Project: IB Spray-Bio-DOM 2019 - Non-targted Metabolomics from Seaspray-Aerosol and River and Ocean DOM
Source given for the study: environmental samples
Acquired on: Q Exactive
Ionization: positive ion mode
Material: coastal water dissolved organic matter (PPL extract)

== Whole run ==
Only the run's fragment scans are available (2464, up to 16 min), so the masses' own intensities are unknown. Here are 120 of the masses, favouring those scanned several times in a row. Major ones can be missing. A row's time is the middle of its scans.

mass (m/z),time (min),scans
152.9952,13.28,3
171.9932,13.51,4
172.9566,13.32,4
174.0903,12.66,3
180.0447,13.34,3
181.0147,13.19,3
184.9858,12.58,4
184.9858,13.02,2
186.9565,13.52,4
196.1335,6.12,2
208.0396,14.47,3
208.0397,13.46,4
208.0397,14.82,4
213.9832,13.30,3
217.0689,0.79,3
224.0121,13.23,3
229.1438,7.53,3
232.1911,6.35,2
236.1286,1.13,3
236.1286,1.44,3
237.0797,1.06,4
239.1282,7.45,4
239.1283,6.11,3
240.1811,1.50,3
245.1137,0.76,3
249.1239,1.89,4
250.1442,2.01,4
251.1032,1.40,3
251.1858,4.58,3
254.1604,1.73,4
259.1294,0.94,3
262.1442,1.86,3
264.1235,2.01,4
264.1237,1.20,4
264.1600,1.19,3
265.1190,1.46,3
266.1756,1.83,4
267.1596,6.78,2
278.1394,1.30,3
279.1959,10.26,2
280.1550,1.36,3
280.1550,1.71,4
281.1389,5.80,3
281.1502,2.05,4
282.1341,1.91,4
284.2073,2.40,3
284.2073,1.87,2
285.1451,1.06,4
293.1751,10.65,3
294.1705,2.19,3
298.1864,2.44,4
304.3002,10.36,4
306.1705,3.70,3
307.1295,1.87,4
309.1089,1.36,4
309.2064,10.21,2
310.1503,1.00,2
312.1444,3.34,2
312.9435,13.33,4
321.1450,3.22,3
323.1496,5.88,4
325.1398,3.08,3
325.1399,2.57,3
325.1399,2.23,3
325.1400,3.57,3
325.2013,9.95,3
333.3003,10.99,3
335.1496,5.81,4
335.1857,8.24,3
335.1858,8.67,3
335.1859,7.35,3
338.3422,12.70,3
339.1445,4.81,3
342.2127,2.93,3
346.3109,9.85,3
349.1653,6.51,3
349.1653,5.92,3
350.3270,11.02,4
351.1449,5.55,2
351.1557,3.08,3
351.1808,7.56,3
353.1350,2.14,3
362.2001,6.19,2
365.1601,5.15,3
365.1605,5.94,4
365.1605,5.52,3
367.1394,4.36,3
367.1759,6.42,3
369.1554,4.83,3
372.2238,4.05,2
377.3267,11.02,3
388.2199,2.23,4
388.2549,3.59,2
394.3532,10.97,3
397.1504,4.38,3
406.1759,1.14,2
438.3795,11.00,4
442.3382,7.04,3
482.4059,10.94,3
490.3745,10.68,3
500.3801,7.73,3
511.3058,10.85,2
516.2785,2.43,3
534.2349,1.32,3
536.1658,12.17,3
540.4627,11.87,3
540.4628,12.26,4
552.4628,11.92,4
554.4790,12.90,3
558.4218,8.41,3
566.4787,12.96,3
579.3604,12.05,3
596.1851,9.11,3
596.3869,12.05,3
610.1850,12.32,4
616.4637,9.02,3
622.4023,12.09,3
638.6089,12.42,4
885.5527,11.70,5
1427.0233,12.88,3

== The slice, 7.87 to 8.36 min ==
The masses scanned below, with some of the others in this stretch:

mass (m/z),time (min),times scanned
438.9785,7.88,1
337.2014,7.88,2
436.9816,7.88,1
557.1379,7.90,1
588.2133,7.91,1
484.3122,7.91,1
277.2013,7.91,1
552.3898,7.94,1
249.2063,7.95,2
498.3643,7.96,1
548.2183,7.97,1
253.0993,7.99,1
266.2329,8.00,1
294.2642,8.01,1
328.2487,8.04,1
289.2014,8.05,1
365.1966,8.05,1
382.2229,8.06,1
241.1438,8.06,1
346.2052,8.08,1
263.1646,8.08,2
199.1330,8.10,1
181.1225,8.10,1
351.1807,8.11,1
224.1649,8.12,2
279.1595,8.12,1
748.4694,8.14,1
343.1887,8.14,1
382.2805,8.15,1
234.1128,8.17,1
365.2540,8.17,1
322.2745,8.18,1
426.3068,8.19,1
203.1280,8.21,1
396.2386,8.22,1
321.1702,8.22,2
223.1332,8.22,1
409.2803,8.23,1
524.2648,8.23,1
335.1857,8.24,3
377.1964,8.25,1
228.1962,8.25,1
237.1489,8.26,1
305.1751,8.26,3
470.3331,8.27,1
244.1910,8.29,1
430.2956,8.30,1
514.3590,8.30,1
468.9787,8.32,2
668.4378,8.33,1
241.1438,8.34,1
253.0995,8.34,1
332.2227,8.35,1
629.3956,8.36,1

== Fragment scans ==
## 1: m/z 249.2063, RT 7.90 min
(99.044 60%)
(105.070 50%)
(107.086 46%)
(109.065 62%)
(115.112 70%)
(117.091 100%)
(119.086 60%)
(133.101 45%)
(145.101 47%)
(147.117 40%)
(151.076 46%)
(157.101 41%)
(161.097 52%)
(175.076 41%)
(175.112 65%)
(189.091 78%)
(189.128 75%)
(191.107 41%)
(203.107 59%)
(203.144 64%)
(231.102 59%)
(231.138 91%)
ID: Ion formula probably C13H29O4+. A better scan would help confirm this.

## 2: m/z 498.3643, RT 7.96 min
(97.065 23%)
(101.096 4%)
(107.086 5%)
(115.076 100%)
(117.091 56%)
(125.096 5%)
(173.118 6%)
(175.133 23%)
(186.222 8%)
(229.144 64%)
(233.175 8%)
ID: Ion C24H52NO9+, likely [M+NH4]+ of C24H48O9; structure open. Confidence 0.87.
Peak assignments:
233.175 C12H25O4+
229.144 C12H21O4+
186.222 C12H28N+
175.133 C9H19O3+
173.118 C9H17O3+
125.096 C8H13O+
117.091 C6H13O2+
115.076 C6H11O2+
107.086 C8H11+
101.096 C6H13O+
97.065 C6H9O+

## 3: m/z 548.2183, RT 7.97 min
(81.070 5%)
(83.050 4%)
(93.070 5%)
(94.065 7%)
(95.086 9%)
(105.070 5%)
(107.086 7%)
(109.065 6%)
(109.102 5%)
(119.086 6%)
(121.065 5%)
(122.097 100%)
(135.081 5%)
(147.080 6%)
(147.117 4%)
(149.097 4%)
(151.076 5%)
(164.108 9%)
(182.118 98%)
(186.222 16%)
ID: Fragments with one fitting formula: 164.108 C10H14NO+, 147.080 C10H11O+, 122.097 C8H12N+, 119.086 C9H11+, 109.065 C7H9O+, 107.086 C8H11+, 105.070 C8H9+, 95.086 C7H11+, 94.065 C6H8N+, 81.070 C6H9+. Formula candidates: C20H38NO16+ 0.46; C24H40NO9P2+ 0.38.

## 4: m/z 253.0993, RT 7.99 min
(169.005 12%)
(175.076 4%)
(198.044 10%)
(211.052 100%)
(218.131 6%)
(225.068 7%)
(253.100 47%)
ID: Ion formula probably C14H18ClO2+. Confidence 0.53.
Peak assignments:
253.100 C14H18ClO2+ precursor
225.068 C12H14ClO2+ (loss of C2H4)
211.052 C11H12ClO2+ (loss of C3H6)
175.076 C11H11O2+ (loss of C3H7Cl)
169.005 C8H6ClO2+ (loss of C6H12)

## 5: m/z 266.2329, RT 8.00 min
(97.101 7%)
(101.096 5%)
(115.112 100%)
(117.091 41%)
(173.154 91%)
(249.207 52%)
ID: Likely Tri(propylene glycol) butyl ether, CCCCOCC(C)OCC(C)OCC(C)O (C13H28O4, [M+NH4]+). Confidence 0.70. Class: Organooxygen compounds.
Ranked candidates for C13H28O4 [M+NH4]+:
70% Tri(propylene glycol) butyl ether, CCCCOCC(C)OCC(C)OCC(C)O
8% 3-[3-(3-butoxypropoxy)propoxy]propan-1-ol, CCCCOCCCOCCCOCCCO
22% none of these
Peak assignments:
249.207 C13H29O4+ (loss of NH3)
173.154 C10H21O2+ from *C(C)COC(C)COCCCC
117.091 C6H13O2+ from *CC(C)OCC(C)O
115.112 C7H15O+ from *C(C)COCCCC
101.096 C6H13O+
97.101 C7H13+

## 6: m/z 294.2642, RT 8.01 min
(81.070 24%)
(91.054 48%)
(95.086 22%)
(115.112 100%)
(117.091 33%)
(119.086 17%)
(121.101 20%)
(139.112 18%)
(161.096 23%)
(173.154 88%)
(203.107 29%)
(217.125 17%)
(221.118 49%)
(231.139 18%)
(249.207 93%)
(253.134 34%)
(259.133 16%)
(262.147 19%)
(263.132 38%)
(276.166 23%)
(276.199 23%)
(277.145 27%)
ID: Ion formula C15H36NO4+; adduct and structure open. A better scan would help confirm this.

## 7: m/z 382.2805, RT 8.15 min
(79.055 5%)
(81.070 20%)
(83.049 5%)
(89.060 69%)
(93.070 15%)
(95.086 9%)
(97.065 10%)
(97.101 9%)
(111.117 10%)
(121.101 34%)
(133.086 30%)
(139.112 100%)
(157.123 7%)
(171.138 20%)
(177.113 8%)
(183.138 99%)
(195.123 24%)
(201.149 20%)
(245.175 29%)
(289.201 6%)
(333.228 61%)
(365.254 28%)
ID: Ion C18H40NO7+, likely [M+NH4]+ of C18H36O7; structure open. Confidence 1.00. Class: Fatty Acyls.
Peak assignments:
365.254 C18H37O7+ (loss of NH3)
333.228 C17H33O6+
289.201 C15H29O5+
201.149 C11H21O3+
195.123 C8H19O5+
183.138 C11H19O2+
177.113 C8H17O4+
171.138 C10H19O2+
157.123 C9H17O2+
139.112 C9H15O+
133.086 C6H13O3+
121.101 C9H13+
111.117 C8H15+
97.101 C7H13+
97.065 C6H9O+
95.086 C7H11+
93.070 C7H9+
89.060 C4H9O2+
83.049 C5H7O+
81.070 C6H9+
79.055 C6H7+

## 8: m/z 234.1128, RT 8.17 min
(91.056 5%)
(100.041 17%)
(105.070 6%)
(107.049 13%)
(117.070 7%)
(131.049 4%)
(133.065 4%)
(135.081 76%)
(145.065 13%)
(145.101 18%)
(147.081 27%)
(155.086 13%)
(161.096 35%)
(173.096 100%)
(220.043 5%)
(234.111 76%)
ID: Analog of Metaxalone (Cc1cc(C)cc(OCC2CNC(=O)O2)c1); mass difference +12.0000, +C. Ion C13H16NO3+, neutral C13H15NO3. The link is tentative.
Peak assignments:
234.111 C13H16NO3+ precursor
173.096 C12H13O+ (loss of CH3NO2)
161.096 C11H13O+ (loss of C2H3NO2)
155.086 C12H11+ (loss of CH5NO3)
147.081 C10H11O+ (loss of C3H5NO2)
145.101 C11H13+ (loss of C2H3NO3)
145.065 C10H9O+ (loss of C3H7NO2)
135.081 C9H11O+ (loss of C4H5NO2)
131.049 C9H7O+
117.070 C9H9+
107.049 C7H7O+
105.070 C8H9+

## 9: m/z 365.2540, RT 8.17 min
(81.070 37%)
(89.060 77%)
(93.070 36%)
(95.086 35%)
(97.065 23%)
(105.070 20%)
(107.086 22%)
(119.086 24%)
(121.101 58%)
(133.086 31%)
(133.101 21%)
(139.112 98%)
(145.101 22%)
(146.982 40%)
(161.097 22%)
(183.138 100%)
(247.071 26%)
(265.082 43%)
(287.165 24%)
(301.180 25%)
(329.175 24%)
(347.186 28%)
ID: Elutes with scan 7, and the two masses fit one molecule, C18H36O7, as [M+NH4]+ there and [M+H]+ here. That would make the ion C18H37O7+.
Peak assignments:
183.138 C11H19O2+
161.097 C11H13O+
145.101 C11H13+
139.112 C9H15O+
133.101 C10H13+
133.086 C6H13O3+
121.101 C9H13+
119.086 C9H11+
107.086 C8H11+
105.070 C8H9+
97.065 C6H9O+
95.086 C7H11+
93.070 C7H9+
89.060 C4H9O2+
81.070 C6H9+

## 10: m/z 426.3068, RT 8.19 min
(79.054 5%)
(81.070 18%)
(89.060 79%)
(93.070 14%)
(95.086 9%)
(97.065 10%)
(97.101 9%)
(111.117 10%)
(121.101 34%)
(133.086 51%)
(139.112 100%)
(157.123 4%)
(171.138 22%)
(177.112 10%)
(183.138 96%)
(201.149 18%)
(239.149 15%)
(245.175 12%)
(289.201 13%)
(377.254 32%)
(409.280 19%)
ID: Ion C20H44NO8+, likely [M+NH4]+ of C20H40O8; structure open. Confidence 1.00.
Ranked candidates for C20H40O8 [M+NH4]+:
13% COC(=O)CCCCCCCCOCCOCCOCCOCCOCCO (in silico)
87% none of these
Peak assignments:
409.280 C20H41O8+ (loss of NH3)
377.254 C19H37O7+
239.149 C10H23O6+
201.149 C11H21O3+
183.138 C11H19O2+
177.112 C8H17O4+
171.138 C10H19O2+
157.123 C9H17O2+
139.112 C9H15O+
133.086 C6H13O3+
121.101 C9H13+
111.117 C8H15+
97.101 C7H13+
97.065 C6H9O+
95.086 C7H11+
93.070 C7H9+
89.060 C4H9O2+
81.070 C6H9+
79.054 C6H7+

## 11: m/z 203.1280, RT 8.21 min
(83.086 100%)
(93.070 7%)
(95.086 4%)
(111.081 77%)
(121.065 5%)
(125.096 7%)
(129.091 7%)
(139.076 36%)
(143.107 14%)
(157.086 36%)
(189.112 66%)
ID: Ion C10H19O4+, likely [M+H]+ of C10H18O4; structure open. Confidence 0.99. Class: Fatty Acyls.
Ranked candidates for C10H18O4 [M+H]+:
18% 8-ethoxy-8-oxooctanoic acid, CCOC(=O)CCCCCCC(=O)O
13% Dimethyl suberate, COC(=O)CCCCCCC(=O)OC
9% Sebacic acid, O=C(O)CCCCCCCCC(=O)O
8% COC(=O)CCCCCCCC(=O)O
52% none of these
Peak assignments:
189.112 C9H17O4+ (loss of CH2)
157.086 C8H13O3+ (loss of C2H6O)
143.107 C8H15O2+ (loss of C2H4O2)
139.076 C8H11O2+
129.091 C7H13O2+ (loss of C3H6O2)
125.096 C8H13O+ (loss of C2H6O3)
121.065 C8H9O+
111.081 C7H11O+ (loss of C3H8O3)
95.086 C7H11+
93.070 C7H9+
83.086 C6H11+

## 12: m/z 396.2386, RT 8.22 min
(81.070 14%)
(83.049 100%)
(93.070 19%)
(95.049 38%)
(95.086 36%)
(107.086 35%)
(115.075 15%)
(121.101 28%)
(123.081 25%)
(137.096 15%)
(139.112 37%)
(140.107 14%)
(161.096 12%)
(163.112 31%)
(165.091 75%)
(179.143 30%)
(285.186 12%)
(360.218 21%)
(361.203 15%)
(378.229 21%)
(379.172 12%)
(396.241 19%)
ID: Ion formula C21H34NO6+; adduct and structure open. Confidence 1.00.
Peak assignments:
396.241 C21H34NO6+ precursor
378.229 C21H32NO5+ (loss of H2O)
361.203 C21H29O5+ (loss of H2O + NH3)
360.218 C21H30NO4+ (loss of 2 H2O)
285.186 C19H25O2+
179.143 C12H19O+
165.091 C10H13O2+
163.112 C11H15O+
161.096 C11H13O+
140.107 C8H14NO+
139.112 C9H15O+
137.096 C9H13O+
123.081 C8H11O+
121.101 C9H13+
115.075 C6H11O2+
107.086 C8H11+
95.086 C7H11+
95.049 C6H7O+
93.070 C7H9+
83.049 C5H7O+
81.070 C6H9+

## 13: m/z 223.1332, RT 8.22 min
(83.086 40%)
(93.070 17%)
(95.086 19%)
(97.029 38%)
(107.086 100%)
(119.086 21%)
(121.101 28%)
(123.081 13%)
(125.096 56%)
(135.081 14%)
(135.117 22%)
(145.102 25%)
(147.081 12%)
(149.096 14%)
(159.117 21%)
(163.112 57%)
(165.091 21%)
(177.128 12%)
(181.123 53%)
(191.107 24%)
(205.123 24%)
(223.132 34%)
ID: Ion formula C13H19O3+; adduct and structure open. Confidence 1.00.
Peak assignments:
223.132 C13H19O3+ precursor
205.123 C13H17O2+ (loss of H2O)
191.107 C12H15O2+ (loss of CH4O)
181.123 C11H17O2+ (loss of C2H2O)
177.128 C12H17O+ (loss of CH2O2)
165.091 C10H13O2+ (loss of C3H6O)
163.112 C11H15O+ (loss of C2H4O2)
159.117 C12H15+ (loss of CH2O2 + H2O)
149.096 C10H13O+ (loss of C3H6O2)
147.081 C10H11O+ (loss of C3H8O2)
145.102 C11H13+ (loss of C2H6O3)
135.117 C10H15+ (loss of C3H4O3)
135.081 C9H11O+ (loss of C4H8O2)
125.096 C8H13O+ (loss of C5H6O2)
123.081 C8H11O+
121.101 C9H13+
119.086 C9H11+
107.086 C8H11+
97.029 C5H5O2+
95.086 C7H11+
93.070 C7H9+
83.086 C6H11+

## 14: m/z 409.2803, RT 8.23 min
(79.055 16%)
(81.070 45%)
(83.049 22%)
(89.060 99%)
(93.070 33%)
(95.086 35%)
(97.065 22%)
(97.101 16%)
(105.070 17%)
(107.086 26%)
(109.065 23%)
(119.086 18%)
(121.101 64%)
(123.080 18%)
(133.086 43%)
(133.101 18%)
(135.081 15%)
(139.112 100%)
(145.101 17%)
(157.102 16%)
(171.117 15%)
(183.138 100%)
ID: Appears at about the same time as scan 10, and together they fit one molecule, C20H40O8, as [M+NH4]+ there and [M+H]+ here. The ion is then C20H41O8+.
Peak assignments:
183.138 C11H19O2+
171.117 C13H15+
157.102 C12H13+
145.101 C11H13+
139.112 C9H15O+
135.081 C9H11O+
133.101 C10H13+
133.086 C6H13O3+
123.080 C8H11O+
121.101 C9H13+
119.086 C9H11+
109.065 C7H9O+
107.086 C8H11+
105.070 C8H9+
97.101 C7H13+
97.065 C6H9O+
95.086 C7H11+
93.070 C7H9+
89.060 C4H9O2+
83.049 C5H7O+
81.070 C6H9+
79.055 C6H7+

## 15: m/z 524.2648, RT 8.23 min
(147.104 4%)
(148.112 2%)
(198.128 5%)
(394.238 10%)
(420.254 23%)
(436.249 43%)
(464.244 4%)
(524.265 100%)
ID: Ion formula probably C30H38NO7+. Confidence 0.69.
Peak assignments:
524.265 C30H38NO7+ precursor
464.244 C28H34NO5+ (loss of C2H4O2)
436.249 C27H34NO4+ (loss of C3H4O3)
420.254 C27H34NO3+
394.238 C25H32NO3+
198.128 C14H16N+
148.112 C10H14N+

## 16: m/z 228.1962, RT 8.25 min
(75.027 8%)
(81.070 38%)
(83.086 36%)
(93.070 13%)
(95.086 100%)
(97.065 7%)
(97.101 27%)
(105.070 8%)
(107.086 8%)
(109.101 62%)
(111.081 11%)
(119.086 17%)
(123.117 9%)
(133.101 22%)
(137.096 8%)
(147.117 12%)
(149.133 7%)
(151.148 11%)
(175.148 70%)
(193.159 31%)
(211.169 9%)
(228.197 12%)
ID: Ion formula C13H26NO2+; adduct and structure open. Confidence 1.00. Class: Fatty Acyls.
Peak assignments:
228.197 C13H26NO2+ precursor
211.169 C13H23O2+ (loss of NH3)
193.159 C13H21O+ (loss of H2O + NH3)
175.148 C13H19+ (loss of 2 H2O + NH3)
151.148 C11H19+ (loss of C2H7NO2)
149.133 C11H17+
147.117 C11H15+
133.101 C10H13+
123.117 C9H15+
119.086 C9H11+
111.081 C7H11O+
109.101 C8H13+
107.086 C8H11+
105.070 C8H9+
97.101 C7H13+
97.065 C6H9O+
95.086 C7H11+
93.070 C7H9+
83.086 C6H11+
81.070 C6H9+

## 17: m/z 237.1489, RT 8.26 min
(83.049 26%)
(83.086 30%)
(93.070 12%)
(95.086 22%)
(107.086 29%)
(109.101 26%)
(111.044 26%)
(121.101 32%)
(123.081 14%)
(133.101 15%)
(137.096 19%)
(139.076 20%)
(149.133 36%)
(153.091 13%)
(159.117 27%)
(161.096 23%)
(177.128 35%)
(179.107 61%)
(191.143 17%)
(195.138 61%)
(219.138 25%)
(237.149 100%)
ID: Ion C14H21O3+, likely [M+H]+ of C14H20O3; structure open. Confidence 0.78.
Peak assignments:
237.149 C14H21O3+ precursor
219.138 C14H19O2+ (loss of H2O)
195.138 C12H19O2+ (loss of C2H2O)
191.143 C13H19O+ (loss of CH2O2)
179.107 C11H15O2+ (loss of C3H6O)
177.128 C12H17O+ (loss of C2H4O2)
161.096 C11H13O+ (loss of C3H8O2)
159.117 C12H15+ (loss of C2H6O3)
153.091 C9H13O2+ (loss of C5H8O)
149.133 C11H17+ (loss of C3H4O3)
139.076 C8H11O2+ (loss of C6H10O)
137.096 C9H13O+
133.101 C10H13+
123.081 C8H11O+
121.101 C9H13+
111.044 C6H7O2+
109.101 C8H13+
107.086 C8H11+
95.086 C7H11+
93.070 C7H9+
83.086 C6H11+
83.049 C5H7O+

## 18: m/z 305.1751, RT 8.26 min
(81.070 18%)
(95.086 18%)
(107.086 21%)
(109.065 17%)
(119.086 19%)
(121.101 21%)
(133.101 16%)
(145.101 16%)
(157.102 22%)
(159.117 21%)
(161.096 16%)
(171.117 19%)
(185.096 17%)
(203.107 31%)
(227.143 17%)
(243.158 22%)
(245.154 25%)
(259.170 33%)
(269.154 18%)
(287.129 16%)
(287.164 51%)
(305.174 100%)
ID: Level 3: related to the [M+H]+ ion of parthenolide, C=C1C(=O)OC2C1CCC(C)=CCCC1(C)OC21, with +C3H4O (+56.0262 Da). Likely C18H24O4, observed as [M+H]+. The formula is firmer than the structure.
Peak assignments:
305.174 C18H25O4+ precursor
287.164 C18H23O3+ (loss of H2O)
269.154 C18H21O2+ (loss of 2 H2O)
259.170 C17H23O2+ (loss of CH2O2)
245.154 C16H21O2+ (loss of C2H4O2)
227.143 C16H19O+ (loss of C2H6O3)
203.107 C13H15O2+
185.096 C13H13O+
171.117 C13H15+
161.096 C11H13O+
159.117 C12H15+
157.102 C12H13+
145.101 C11H13+
133.101 C10H13+
121.101 C9H13+
119.086 C9H11+
109.065 C7H9O+
107.086 C8H11+
95.086 C7H11+
81.070 C6H9+

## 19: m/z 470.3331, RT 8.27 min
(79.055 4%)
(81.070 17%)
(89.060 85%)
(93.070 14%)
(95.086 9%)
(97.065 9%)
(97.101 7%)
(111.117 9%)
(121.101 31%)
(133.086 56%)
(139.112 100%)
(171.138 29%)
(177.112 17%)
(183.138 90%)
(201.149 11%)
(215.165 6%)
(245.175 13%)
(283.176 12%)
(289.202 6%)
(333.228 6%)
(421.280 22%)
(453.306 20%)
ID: Ion C22H48NO9+, likely [M+NH4]+ of C22H44O9; structure open. Confidence 1.00. Class: Fatty Acyls.
Peak assignments:
453.306 C22H45O9+ (loss of NH3)
421.280 C21H41O8+
283.176 C12H27O7+
245.175 C13H25O4+
215.165 C12H23O3+
201.149 C11H21O3+
183.138 C11H19O2+
177.112 C8H17O4+
171.138 C10H19O2+
139.112 C9H15O+
133.086 C6H13O3+
121.101 C9H13+
111.117 C8H15+
97.101 C7H13+
97.065 C6H9O+
95.086 C7H11+
93.070 C7H9+
89.060 C4H9O2+
81.070 C6H9+
79.055 C6H7+

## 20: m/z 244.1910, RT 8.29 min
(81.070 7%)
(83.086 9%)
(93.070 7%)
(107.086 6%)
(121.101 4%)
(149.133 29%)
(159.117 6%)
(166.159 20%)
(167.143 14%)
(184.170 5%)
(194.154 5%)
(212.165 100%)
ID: Ion C13H26NO3+, likely [M+H]+ of C13H25NO3; structure open. Confidence 1.00. Class: Fatty Acyls.
Peak assignments:
212.165 C12H22NO2+ (loss of CH4O)
194.154 C12H20NO+
184.170 C11H22NO+ (loss of C2H4O2)
167.143 C11H19O+ (loss of C2H7NO2)
166.159 C11H20N+ (loss of C2H6O3)
159.117 C12H15+
149.133 C11H17+
121.101 C9H13+
107.086 C8H11+
93.070 C7H9+
83.086 C6H11+
81.070 C6H9+

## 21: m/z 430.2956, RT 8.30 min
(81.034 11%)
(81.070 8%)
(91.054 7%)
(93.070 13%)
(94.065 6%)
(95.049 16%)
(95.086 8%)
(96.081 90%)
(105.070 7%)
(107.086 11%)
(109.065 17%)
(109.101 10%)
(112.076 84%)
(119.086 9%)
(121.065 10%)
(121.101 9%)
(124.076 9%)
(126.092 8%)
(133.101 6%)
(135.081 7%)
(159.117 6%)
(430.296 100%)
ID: Ion formula C26H40NO4+; adduct and structure open. Confidence 1.00.
Peak assignments:
430.296 C26H40NO4+ precursor
159.117 C12H15+
135.081 C9H11O+
133.101 C10H13+
126.092 C7H12NO+
124.076 C7H10NO+
121.101 C9H13+
121.065 C8H9O+
119.086 C9H11+
112.076 C6H10NO+
109.101 C8H13+
109.065 C7H9O+
107.086 C8H11+
105.070 C8H9+
96.081 C6H10N+
95.086 C7H11+
95.049 C6H7O+
94.065 C6H8N+
93.070 C7H9+
91.054 C7H7+
81.070 C6H9+
81.034 C5H5O+

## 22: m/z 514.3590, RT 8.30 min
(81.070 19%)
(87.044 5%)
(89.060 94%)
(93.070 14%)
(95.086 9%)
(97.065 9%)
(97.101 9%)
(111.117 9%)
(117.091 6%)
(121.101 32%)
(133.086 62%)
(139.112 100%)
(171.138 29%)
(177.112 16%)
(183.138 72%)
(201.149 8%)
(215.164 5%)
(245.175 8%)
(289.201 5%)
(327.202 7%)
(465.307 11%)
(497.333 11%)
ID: Ion C24H52NO10+, likely [M+NH4]+ of C24H48O10; structure open. Confidence 1.00. Class: Fatty Acyls.
Ranked candidates for C24H48O10 [M+NH4]+:
10% COC(=O)CCCCCCCCOCCOCCOCCOCCOCCOCCOCCO (in silico)
90% none of these
Peak assignments:
497.333 C24H49O10+ (loss of NH3)
465.307 C23H45O9+
327.202 C14H31O8+
245.175 C13H25O4+
215.164 C12H23O3+
201.149 C11H21O3+
183.138 C11H19O2+
177.112 C8H17O4+
171.138 C10H19O2+
139.112 C9H15O+
133.086 C6H13O3+
121.101 C9H13+
117.091 C6H13O2+
111.117 C8H15+
97.101 C7H13+
97.065 C6H9O+
95.086 C7H11+
93.070 C7H9+
89.060 C4H9O2+
87.044 C4H7O2+
81.070 C6H9+

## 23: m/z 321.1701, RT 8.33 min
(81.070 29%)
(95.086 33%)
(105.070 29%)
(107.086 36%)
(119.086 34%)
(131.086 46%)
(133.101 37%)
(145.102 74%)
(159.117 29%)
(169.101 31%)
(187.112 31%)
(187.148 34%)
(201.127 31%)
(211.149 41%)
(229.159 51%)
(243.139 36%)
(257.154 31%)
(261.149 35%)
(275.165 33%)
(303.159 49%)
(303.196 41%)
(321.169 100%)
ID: Ion formula C18H25O5+; adduct and structure open. Confidence 0.99.
Peak assignments:
321.169 C18H25O5+ precursor
303.159 C18H23O4+ (loss of H2O)
275.165 C17H23O3+ (loss of CH2O2)
261.149 C16H21O3+ (loss of C2H4O2)
257.154 C17H21O2+ (loss of CH2O2 + H2O)
243.139 C16H19O2+ (loss of C2H6O3)
229.159 C16H21O+ (loss of C2H4O4)
211.149 C16H19+
201.127 C14H17O+
187.148 C14H19+
187.112 C13H15O+
169.101 C13H13+
159.117 C12H15+
145.102 C11H13+
133.101 C10H13+
131.086 C10H11+
119.086 C9H11+
107.086 C8H11+
105.070 C8H9+
95.086 C7H11+
81.070 C6H9+

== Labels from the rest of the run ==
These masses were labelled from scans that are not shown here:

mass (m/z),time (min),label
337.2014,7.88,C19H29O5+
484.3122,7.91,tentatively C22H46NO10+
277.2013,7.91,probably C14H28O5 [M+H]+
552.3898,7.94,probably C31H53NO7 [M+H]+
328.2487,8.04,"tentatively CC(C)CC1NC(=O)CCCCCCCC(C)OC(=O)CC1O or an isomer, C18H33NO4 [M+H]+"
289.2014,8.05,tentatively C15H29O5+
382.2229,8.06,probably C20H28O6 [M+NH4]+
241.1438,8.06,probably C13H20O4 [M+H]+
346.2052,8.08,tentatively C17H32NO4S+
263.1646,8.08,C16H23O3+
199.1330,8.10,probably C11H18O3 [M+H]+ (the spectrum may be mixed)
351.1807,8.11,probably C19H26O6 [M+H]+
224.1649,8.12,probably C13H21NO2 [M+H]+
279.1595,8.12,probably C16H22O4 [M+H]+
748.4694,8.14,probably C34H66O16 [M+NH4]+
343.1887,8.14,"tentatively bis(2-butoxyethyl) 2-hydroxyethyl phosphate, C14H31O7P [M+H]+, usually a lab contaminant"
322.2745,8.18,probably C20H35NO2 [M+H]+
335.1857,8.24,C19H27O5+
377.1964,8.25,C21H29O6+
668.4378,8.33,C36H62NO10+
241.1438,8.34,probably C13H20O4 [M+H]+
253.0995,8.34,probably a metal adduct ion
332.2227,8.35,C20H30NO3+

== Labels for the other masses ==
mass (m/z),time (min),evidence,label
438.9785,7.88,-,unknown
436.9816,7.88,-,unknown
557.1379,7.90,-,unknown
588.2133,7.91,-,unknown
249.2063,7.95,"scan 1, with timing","probably [M+H]+ of the molecule that gives 266.2329 (likely Tri(propylene glycol) butyl ether), usually a lab contaminant"
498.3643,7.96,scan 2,probably C24H48O9 [M+NH4]+
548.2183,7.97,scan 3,unknown
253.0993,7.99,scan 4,tentatively C14H18ClO2+
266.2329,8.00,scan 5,"likely Tri(propylene glycol) butyl ether, C13H28O4 [M+NH4]+, usually a lab contaminant"
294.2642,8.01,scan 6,probably C15H36NO4+
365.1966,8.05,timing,probably [M+H]+ of the molecule that gives 382.2229 (C20H28O6)
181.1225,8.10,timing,probably [M+H-H2O]+ of the molecule that gives 199.1330 (C11H18O3)
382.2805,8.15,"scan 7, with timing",probably [M+NH4]+ of the molecule that gives 365.2540 (C18H36O7)
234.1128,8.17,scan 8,C13H16NO3+
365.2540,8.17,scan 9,probably C18H36O7 [M+H]+
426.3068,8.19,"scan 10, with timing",probably [M+NH4]+ of the molecule that gives 409.2803 (C20H40O8)
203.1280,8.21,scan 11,probably C10H18O4 [M+H]+
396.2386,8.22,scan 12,C21H34NO6+
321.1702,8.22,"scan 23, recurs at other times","C18H25O5+ (perhaps background, or a peak's tail)"
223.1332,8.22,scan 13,C13H19O3+
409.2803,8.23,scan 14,probably C20H40O8 [M+H]+
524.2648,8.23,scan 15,tentatively C30H38NO7+
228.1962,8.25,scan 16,C13H26NO2+
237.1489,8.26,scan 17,probably C14H20O3 [M+H]+
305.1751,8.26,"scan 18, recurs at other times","probably C18H24O4 [M+H]+ (perhaps background, or a peak's tail)"
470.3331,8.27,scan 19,"probably C22H44O9 [M+NH4]+, in a PEG-type series, so probably a contaminant"
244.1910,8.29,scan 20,probably C13H25NO3 [M+H]+
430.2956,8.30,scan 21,C26H40NO4+
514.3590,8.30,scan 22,"probably C24H48O10 [M+NH4]+, in a PEG-type series, so probably a contaminant"
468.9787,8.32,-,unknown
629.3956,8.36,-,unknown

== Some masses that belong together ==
- At 8.00 min, 2 masses probably come from one molecule, likely Tri(propylene glycol) butyl ether (C13H28O4), usually a lab contaminant: 266.2329 [M+NH4]+ and 249.2063 [M+H]+.
- At 8.06 min, 2 masses probably come from one molecule, C20H28O6: 382.2229 [M+NH4]+ and 365.1966 [M+H]+.
- At 8.10 min, 2 masses probably come from one molecule, C11H18O3: 199.1330 [M+H]+ and 181.1225 [M+H-H2O]+.
- At 8.17 min, 2 masses probably come from one molecule, C18H36O7: 365.2540 [M+H]+ and 382.2805 [M+NH4]+.
- At 8.23 min, 2 masses probably come from one molecule, C20H40O8: 409.2803 [M+H]+ and 426.3068 [M+NH4]+.